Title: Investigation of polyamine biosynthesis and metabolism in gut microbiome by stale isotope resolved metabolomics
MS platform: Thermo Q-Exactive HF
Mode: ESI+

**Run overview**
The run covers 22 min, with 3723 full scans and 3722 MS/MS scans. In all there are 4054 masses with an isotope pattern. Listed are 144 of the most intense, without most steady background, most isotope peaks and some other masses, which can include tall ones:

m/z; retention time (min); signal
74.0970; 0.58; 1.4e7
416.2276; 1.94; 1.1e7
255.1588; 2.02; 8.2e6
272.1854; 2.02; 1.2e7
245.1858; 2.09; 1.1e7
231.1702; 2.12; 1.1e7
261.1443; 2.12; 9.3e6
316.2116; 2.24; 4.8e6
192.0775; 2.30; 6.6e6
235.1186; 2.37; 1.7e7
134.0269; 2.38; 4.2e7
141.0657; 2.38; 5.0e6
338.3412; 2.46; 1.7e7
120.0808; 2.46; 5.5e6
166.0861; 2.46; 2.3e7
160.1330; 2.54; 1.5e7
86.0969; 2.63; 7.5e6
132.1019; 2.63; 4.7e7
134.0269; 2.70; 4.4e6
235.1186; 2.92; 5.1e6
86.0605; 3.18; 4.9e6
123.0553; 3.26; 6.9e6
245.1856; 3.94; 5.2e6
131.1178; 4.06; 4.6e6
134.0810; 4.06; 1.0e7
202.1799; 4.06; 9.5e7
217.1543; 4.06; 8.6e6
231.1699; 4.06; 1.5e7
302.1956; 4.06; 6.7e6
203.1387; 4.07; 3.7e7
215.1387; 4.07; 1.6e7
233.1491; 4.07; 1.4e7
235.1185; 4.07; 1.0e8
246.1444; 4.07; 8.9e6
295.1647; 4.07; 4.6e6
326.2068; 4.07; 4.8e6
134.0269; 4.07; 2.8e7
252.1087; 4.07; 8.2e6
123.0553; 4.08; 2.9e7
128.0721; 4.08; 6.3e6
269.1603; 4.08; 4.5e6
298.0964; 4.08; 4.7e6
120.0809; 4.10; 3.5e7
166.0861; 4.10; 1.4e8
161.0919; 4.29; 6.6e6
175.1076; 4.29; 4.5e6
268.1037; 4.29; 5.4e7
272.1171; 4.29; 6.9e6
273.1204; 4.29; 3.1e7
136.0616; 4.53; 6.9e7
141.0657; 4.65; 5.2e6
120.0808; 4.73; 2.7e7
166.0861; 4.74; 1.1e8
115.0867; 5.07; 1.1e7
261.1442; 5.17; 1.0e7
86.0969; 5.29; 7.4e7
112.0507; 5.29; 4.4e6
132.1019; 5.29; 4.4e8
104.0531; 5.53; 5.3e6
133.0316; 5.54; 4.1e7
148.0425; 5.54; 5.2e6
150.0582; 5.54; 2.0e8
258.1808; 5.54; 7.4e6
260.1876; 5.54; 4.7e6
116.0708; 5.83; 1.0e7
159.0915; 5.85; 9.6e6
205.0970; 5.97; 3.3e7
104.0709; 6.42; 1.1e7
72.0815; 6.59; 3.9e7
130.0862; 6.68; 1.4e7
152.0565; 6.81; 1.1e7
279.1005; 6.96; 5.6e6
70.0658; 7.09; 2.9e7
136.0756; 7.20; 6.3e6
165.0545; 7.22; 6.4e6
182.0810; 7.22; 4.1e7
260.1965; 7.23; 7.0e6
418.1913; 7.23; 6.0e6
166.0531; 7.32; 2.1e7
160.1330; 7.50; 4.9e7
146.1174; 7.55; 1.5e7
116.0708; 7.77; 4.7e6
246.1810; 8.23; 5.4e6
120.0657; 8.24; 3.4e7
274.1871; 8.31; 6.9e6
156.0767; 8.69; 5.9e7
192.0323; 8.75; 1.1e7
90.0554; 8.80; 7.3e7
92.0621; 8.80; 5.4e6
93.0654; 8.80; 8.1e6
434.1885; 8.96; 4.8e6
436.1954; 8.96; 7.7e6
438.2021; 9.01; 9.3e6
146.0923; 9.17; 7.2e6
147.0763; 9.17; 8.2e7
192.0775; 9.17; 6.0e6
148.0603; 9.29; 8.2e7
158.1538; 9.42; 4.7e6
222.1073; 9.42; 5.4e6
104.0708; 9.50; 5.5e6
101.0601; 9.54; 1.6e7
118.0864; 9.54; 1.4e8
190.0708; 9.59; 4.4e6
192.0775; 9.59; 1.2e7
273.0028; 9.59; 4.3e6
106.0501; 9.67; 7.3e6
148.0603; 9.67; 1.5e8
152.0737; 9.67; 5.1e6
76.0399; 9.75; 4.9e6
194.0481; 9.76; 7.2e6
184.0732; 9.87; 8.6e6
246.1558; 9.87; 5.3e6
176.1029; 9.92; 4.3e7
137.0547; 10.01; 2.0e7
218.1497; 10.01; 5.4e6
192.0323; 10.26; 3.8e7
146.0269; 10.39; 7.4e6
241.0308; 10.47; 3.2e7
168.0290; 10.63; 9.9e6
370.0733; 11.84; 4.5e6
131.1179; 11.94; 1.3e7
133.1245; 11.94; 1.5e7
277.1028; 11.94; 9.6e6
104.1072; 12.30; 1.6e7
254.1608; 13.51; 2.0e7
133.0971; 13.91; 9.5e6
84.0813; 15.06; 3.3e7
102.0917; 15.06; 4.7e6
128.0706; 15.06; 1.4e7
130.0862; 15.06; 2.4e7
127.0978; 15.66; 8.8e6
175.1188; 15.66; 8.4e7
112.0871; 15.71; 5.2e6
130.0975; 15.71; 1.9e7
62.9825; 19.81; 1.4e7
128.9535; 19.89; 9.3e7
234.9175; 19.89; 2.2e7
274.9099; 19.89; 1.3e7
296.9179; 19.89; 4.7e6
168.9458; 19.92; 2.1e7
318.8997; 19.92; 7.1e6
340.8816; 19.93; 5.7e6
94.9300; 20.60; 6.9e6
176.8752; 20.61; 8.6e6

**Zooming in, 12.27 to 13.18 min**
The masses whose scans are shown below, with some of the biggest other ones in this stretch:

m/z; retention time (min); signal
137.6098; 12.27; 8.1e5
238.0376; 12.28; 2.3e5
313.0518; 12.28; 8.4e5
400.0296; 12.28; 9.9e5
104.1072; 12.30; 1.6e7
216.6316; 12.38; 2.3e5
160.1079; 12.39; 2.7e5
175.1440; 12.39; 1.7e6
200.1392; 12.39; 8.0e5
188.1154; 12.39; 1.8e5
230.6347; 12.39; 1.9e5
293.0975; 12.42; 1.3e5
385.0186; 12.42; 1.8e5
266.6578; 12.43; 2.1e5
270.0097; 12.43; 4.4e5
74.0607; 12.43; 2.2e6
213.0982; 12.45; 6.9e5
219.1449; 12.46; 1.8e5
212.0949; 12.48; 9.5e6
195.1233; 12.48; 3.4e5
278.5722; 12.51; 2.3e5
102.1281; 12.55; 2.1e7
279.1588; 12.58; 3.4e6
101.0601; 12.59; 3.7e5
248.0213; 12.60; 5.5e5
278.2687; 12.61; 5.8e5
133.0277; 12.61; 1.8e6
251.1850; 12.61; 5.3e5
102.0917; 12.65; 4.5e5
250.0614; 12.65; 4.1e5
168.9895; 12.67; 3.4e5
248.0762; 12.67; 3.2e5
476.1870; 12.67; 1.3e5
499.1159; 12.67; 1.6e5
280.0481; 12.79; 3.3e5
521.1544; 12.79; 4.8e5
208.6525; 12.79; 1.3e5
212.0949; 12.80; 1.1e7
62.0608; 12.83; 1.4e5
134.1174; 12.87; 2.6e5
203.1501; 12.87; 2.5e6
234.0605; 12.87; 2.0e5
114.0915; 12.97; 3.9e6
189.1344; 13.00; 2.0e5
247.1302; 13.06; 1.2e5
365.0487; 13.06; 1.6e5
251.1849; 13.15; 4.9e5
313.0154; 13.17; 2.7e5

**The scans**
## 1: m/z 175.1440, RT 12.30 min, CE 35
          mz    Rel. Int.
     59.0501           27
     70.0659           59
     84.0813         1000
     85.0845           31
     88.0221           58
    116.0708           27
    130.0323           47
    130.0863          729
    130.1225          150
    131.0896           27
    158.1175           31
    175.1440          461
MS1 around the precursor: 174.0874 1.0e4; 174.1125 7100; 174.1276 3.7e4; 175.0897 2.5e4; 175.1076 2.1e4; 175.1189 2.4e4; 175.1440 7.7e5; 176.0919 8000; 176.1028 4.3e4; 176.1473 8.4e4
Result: C8H19N2O2+; most likely C8H18N2O2 as [M+H]+. No structure assigned. Likely class: Carboxylic acids and derivatives.
Peaks:
70.0659 C4H8N+
84.0813 C5H10N+ loss of C3H9NO2
130.0863 C6H12NO2+ loss of C2H7N
130.1225 C7H16NO+ loss of CH3NO
175.1440 C8H19N2O2+ precursor
Ranked candidates for C8H18N2O2 [M+H]+:
N6,N6-Dimethyllysine, CN(C)CCCCC(N)C(=O)O 0.38
2-amino-6-(ethylamino)hexanoic acid, CCNCCCCC(N)C(=O)O 0.05
other 0.57

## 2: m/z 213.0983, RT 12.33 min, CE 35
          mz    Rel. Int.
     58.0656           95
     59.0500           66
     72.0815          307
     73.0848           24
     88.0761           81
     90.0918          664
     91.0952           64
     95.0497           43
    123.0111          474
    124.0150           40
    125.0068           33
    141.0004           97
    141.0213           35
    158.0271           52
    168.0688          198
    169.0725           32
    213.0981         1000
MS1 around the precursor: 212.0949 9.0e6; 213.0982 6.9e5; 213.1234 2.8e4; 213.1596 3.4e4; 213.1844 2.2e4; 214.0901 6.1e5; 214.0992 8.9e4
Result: Ion formula C7H18NO4S+; adduct and structure open. Likely class: Organic sulfonic acids and derivatives. The selected precursor is its M+1 isotope peak.

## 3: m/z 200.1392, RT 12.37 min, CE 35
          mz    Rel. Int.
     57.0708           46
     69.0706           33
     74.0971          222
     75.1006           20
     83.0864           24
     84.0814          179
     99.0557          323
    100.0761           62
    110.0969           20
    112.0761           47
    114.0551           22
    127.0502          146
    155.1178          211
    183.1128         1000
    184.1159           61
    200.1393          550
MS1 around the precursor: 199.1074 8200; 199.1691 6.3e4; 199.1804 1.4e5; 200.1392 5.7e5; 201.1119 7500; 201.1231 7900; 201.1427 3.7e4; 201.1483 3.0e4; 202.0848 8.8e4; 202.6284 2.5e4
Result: Ion formula C9H18N3O2+; adduct and structure open.
Peaks:
57.0708 C4H9+
74.0971 C4H12N+
84.0814 C5H10N+
99.0557 C4H7N2O+
100.0761 C5H10NO+
112.0761 C6H10NO+ loss of C3H8N2O
127.0502 C5H7N2O2+ loss of C4H11N
155.1178 C8H15N2O+ loss of CH3NO
183.1128 C9H15N2O2+ loss of NH3
200.1393 C9H18N3O2+ precursor
Ranked candidates for C9H17N3O2 [M+H]+:
3-(4-aminobutyl)-6-methylpiperazine-2,5-dione, CC1NC(=O)C(CCCCN)NC1=O 0.42
other 0.58

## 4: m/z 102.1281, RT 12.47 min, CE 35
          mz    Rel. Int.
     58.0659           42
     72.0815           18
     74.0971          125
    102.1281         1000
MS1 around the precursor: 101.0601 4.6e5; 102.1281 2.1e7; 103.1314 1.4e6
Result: Likely Triethylamine, CCN(CC)CC (C6H15N, [M+H]+). Likely class: Organonitrogen compounds.
Peaks:
58.0659 C3H8N+ loss of C3H8
72.0815 C4H10N+ loss of C2H6
74.0971 C4H12N+ loss of C2H4
102.1281 C6H16N+ precursor
Ranked candidates for C6H15N [M+H]+:
Triethylamine, CCN(CC)CC 0.77
other 0.23

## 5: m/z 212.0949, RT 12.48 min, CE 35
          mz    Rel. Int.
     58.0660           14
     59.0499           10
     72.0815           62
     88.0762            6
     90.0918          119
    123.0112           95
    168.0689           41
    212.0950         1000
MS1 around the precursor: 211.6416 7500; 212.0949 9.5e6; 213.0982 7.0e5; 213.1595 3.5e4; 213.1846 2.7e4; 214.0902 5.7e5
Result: Ion formula C7H18NO4S+; adduct and structure open. Likely class: Organic sulfonic acids and derivatives.
Peaks:
58.0660 C3H8N+
59.0499 C3H7O+
72.0815 C4H10N+
88.0762 C4H10NO+
90.0918 C4H12NO+
123.0112 C3H7O3S+ loss of C4H11NO
168.0689 C5H14NO3S+ loss of C2H4O
212.0950 C7H18NO4S+ precursor

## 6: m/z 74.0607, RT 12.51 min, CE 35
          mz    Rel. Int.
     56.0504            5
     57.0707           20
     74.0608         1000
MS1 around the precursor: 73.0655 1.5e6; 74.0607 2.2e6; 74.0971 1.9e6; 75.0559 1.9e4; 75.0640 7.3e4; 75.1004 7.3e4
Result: Tentative composition C3H8NO+.

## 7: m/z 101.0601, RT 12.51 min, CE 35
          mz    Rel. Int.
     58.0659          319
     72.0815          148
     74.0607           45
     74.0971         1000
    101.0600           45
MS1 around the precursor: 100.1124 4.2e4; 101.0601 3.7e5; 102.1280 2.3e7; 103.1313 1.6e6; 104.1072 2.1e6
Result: No formula scored well. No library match.

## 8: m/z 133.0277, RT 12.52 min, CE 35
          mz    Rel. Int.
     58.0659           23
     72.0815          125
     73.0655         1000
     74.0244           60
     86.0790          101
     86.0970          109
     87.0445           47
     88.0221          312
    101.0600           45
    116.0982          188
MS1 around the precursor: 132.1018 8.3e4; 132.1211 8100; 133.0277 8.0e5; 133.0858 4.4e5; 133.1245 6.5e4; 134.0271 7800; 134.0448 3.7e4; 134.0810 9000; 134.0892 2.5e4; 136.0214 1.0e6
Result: No formula scored well. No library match.

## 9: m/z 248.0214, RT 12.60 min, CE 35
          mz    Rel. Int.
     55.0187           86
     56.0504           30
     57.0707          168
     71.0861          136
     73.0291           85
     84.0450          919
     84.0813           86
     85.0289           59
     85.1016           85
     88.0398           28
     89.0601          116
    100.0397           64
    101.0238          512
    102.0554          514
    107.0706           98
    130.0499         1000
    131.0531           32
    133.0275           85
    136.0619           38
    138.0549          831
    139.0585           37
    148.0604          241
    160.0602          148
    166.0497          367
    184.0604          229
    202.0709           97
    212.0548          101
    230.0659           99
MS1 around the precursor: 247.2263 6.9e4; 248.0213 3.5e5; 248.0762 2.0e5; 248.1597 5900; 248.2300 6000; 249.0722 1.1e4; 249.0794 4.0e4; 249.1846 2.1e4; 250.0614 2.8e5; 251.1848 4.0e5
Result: Low-mass fragments fit 138.0549 C7H8NO2+, 130.0499 C5H8NO3+, 102.0554 C4H8NO2+, 101.0238 C4H5O3+, 100.0397 C4H6NO2+, 89.0601 C4H9O2+, 85.0289 C4H5O2+, 84.0450 C4H6NO+. Possible markers: 84.0450 (glutamate or glutamine fragment). Formula candidates: C8H10NO6S+ 0.33. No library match.

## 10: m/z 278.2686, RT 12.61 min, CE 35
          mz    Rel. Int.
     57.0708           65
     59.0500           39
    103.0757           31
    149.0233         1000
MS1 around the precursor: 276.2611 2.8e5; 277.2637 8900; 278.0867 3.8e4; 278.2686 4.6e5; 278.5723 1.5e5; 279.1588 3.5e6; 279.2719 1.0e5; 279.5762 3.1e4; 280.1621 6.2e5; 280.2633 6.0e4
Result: Ion formula C15H36NO3+; adduct and structure open. Another ion of the same compound would help confirm this.

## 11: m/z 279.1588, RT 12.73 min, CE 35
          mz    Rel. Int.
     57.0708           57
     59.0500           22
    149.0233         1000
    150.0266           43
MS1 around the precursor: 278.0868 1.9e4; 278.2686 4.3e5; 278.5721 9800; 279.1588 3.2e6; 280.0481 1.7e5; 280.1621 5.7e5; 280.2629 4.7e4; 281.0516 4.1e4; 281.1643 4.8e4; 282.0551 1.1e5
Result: [M+H]+ of C16H22O4; a weak lead is Dibutyl phthalate, CCCCOC(=O)c1ccccc1C(=O)OCCCC or something close to it. Likely class: Benzene and substituted derivatives.
Peaks:
57.0708 C4H9+
149.0233 C8H5O3+

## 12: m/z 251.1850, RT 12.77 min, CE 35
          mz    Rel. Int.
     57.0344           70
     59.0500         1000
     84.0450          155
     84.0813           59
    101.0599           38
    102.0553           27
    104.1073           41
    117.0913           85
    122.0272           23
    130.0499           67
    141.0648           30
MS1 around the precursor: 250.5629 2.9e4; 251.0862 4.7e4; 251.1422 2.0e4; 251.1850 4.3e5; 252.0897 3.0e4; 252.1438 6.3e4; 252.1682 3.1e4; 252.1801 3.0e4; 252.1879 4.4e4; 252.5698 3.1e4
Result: C12H27O5+; most likely C12H26O5 as [M+H]+. No structure assigned. Likely class: Organooxygen compounds. A better scan would help confirm this.
Peaks:
57.0344 C3H5O+
59.0500 C3H7O+
117.0913 C6H13O2+
Ranked candidates for C12H26O5 [M+H]+:
Tetrapropylene glycol, CC(O)COC(C)COC(C)COC(C)CO 0.48
CC(O)COCC(C)OC(C)COCC(C)O 0.06
1-[2-[2-(2-hydroxypropoxy)propoxy]propoxy]propan-2-ol, CC(O)COCC(C)OCC(C)OCC(C)O 0.05
3-[3-[3-(3-hydroxypropoxy)propoxy]propoxy]propan-1-ol, OCCCOCCCOCCCOCCCO 0.03
other 0.38

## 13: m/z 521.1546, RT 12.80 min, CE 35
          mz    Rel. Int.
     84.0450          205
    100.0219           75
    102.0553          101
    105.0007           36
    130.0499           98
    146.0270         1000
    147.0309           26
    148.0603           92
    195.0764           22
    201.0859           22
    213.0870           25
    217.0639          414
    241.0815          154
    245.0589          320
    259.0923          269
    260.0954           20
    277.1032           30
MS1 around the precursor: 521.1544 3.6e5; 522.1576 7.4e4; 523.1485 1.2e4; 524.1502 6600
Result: Low-mass fragments fit 130.0499 C5H8NO3+, 102.0553 C4H8NO2+, 84.0450 C4H6NO+. Possible markers: 84.0450 (glutamate or glutamine fragment). No formula scored well. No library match.

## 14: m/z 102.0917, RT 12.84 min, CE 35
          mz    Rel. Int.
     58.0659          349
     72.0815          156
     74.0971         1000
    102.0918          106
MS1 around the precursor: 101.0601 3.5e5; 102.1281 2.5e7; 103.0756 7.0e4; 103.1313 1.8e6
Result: Ion formula C5H12NO+; adduct and structure open.
Peaks:
58.0659 C3H8N+ loss of C2H4O
72.0815 C4H10N+ loss of CH2O
74.0971 C4H12N+ loss of CO
102.0918 C5H12NO+ precursor

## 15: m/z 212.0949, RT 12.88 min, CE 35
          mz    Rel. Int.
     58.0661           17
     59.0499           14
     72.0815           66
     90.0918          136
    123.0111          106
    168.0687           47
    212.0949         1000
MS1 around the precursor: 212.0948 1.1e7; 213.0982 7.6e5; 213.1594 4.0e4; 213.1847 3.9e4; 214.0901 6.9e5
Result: Ion formula C7H18NO4S+; adduct and structure open. Likely class: Organic sulfonic acids and derivatives.
Peaks:
58.0661 C3H8N+
59.0499 C3H7O+
72.0815 C4H10N+
90.0918 C4H12NO+
123.0111 C3H7O3S+ loss of C4H11NO
168.0687 C5H14NO3S+ loss of C2H4O
212.0949 C7H18NO4S+ precursor

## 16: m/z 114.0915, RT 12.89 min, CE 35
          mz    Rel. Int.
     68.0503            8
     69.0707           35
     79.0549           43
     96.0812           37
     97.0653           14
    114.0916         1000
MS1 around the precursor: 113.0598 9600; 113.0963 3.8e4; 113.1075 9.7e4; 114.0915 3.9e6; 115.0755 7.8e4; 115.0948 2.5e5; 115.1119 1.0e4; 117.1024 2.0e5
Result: Likely Caprolactam, OC1=NCCCCC1 (C6H11NO, [M+H]+).
Peaks:
68.0503 C4H6N+ loss of C2H6O
69.0707 C5H9+ loss of CH3NO
79.0549 C6H7+ loss of H2O + NH3
96.0812 C6H10N+ loss of H2O
97.0653 C6H9O+ loss of NH3
114.0916 C6H12NO+ precursor
Ranked candidates for C6H11NO [M+H]+:
Caprolactam, OC1=NCCCCC1 0.72
other 0.28

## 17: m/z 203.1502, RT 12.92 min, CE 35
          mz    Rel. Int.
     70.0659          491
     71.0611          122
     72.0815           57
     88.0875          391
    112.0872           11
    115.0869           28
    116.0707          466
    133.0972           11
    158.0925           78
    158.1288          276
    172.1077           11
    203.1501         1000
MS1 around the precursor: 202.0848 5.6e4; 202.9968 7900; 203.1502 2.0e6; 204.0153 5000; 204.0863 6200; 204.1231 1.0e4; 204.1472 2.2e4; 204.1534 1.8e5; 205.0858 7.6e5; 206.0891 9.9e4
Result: Tentatively Symmetric dimethylarginine, CN=C(NC)NCCCC(N)C(=O)O (C8H18N4O2, [M+H]+). Likely class: Carboxylic acids and derivatives.
Peaks:
70.0659 C4H8N+
71.0611 C3H7N2+
72.0815 C4H10N+
88.0875 C3H10N3+
115.0869 C5H11N2O+ loss of C3H8N2O
116.0707 C5H10NO2+ loss of C3H9N3
158.0925 C6H12N3O2+ loss of C2H7N
158.1288 C7H16N3O+ loss of CH3NO
203.1501 C8H19N4O2+ precursor
Ranked candidates for C8H18N4O2 [M+H]+:
Symmetric dimethylarginine, CN=C(NC)NCCCC(N)C(=O)O 0.53
N,N-dimethylarginine, [H]N=C(NCCCC(N)C(=O)O)N(C)C 0.12
other 0.35

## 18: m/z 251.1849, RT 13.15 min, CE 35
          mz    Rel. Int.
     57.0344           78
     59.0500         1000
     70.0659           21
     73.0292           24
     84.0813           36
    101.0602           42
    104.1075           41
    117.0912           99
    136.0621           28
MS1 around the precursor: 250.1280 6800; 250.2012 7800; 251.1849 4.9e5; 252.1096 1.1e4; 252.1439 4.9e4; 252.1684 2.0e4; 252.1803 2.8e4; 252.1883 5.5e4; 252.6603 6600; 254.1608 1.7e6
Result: [M+H]+ of C12H26O5; a weak lead is Tetrapropylene glycol, CC(O)COC(C)COC(C)COC(C)CO or something close to it. Likely class: Organooxygen compounds.
Peaks:
57.0344 C3H5O+
59.0500 C3H7O+
101.0602 C5H9O2+
117.0912 C6H13O2+
Ranked candidates for C12H26O5 [M+H]+:
Tetrapropylene glycol, CC(O)COC(C)COC(C)COC(C)CO 0.32
CC(O)COCC(C)OC(C)COCC(C)O 0.07
1-[2-[2-(2-hydroxypropoxy)propoxy]propoxy]propan-2-ol, CC(O)COCC(C)OCC(C)OCC(C)O 0.06
3-[3-[3-(3-hydroxypropoxy)propoxy]propoxy]propan-1-ol, OCCCOCCCOCCCOCCCO 0.04
other 0.51

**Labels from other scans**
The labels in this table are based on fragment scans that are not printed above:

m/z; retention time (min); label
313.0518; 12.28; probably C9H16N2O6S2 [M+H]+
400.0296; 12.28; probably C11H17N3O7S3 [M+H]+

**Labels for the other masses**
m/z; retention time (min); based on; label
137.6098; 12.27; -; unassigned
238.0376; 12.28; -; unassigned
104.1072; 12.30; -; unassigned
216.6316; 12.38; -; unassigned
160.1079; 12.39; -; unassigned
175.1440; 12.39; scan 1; probably C8H18N2O2 [M+H]+
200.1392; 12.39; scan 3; C9H18N3O2+
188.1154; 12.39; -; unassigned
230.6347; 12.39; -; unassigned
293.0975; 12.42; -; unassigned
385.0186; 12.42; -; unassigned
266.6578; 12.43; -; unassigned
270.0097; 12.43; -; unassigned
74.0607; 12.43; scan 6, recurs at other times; tentatively C3H8NO+ (perhaps background, or a peak's tail)
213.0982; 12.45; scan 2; perhaps an isotope peak of C7H18NO4S+
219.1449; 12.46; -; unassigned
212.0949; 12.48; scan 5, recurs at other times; C7H18NO4S+ (perhaps background, or a peak's tail)
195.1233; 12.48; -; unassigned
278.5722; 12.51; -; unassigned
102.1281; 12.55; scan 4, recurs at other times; likely Triethylamine, C6H15N [M+H]+, usually a lab contaminant (perhaps background, or a peak's tail)
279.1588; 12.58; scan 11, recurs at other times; tentatively Dibutyl phthalate or an isomer, C16H22O4 [M+H]+, usually a lab contaminant (perhaps background, or a peak's tail)
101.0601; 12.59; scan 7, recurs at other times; unassigned (perhaps background, or a peak's tail)
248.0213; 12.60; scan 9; unassigned
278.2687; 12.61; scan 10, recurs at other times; probably C15H36NO3+ (perhaps background, or a peak's tail)
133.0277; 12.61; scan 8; unassigned
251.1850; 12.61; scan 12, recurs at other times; probably C12H26O5 [M+H]+ (perhaps background, or a peak's tail)
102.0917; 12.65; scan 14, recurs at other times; C5H12NO+ (perhaps background, or a peak's tail)
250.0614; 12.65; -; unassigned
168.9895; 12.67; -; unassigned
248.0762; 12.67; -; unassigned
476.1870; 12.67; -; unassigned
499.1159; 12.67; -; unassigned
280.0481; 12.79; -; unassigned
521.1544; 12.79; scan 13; unassigned
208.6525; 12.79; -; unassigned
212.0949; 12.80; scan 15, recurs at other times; C7H18NO4S+ (perhaps background, or a peak's tail)
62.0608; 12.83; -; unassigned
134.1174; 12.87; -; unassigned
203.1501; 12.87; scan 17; tentatively Symmetric dimethylarginine, C8H18N4O2 [M+H]+
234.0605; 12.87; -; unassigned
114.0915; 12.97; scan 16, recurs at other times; likely Caprolactam, C6H11NO [M+H]+, usually a lab contaminant (perhaps background, or a peak's tail)
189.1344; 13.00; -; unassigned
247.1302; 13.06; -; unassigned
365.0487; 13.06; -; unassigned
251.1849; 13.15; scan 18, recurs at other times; tentatively Tetrapropylene glycol or an isomer, C12H26O5 [M+H]+, usually a lab contaminant (perhaps background, or a peak's tail)
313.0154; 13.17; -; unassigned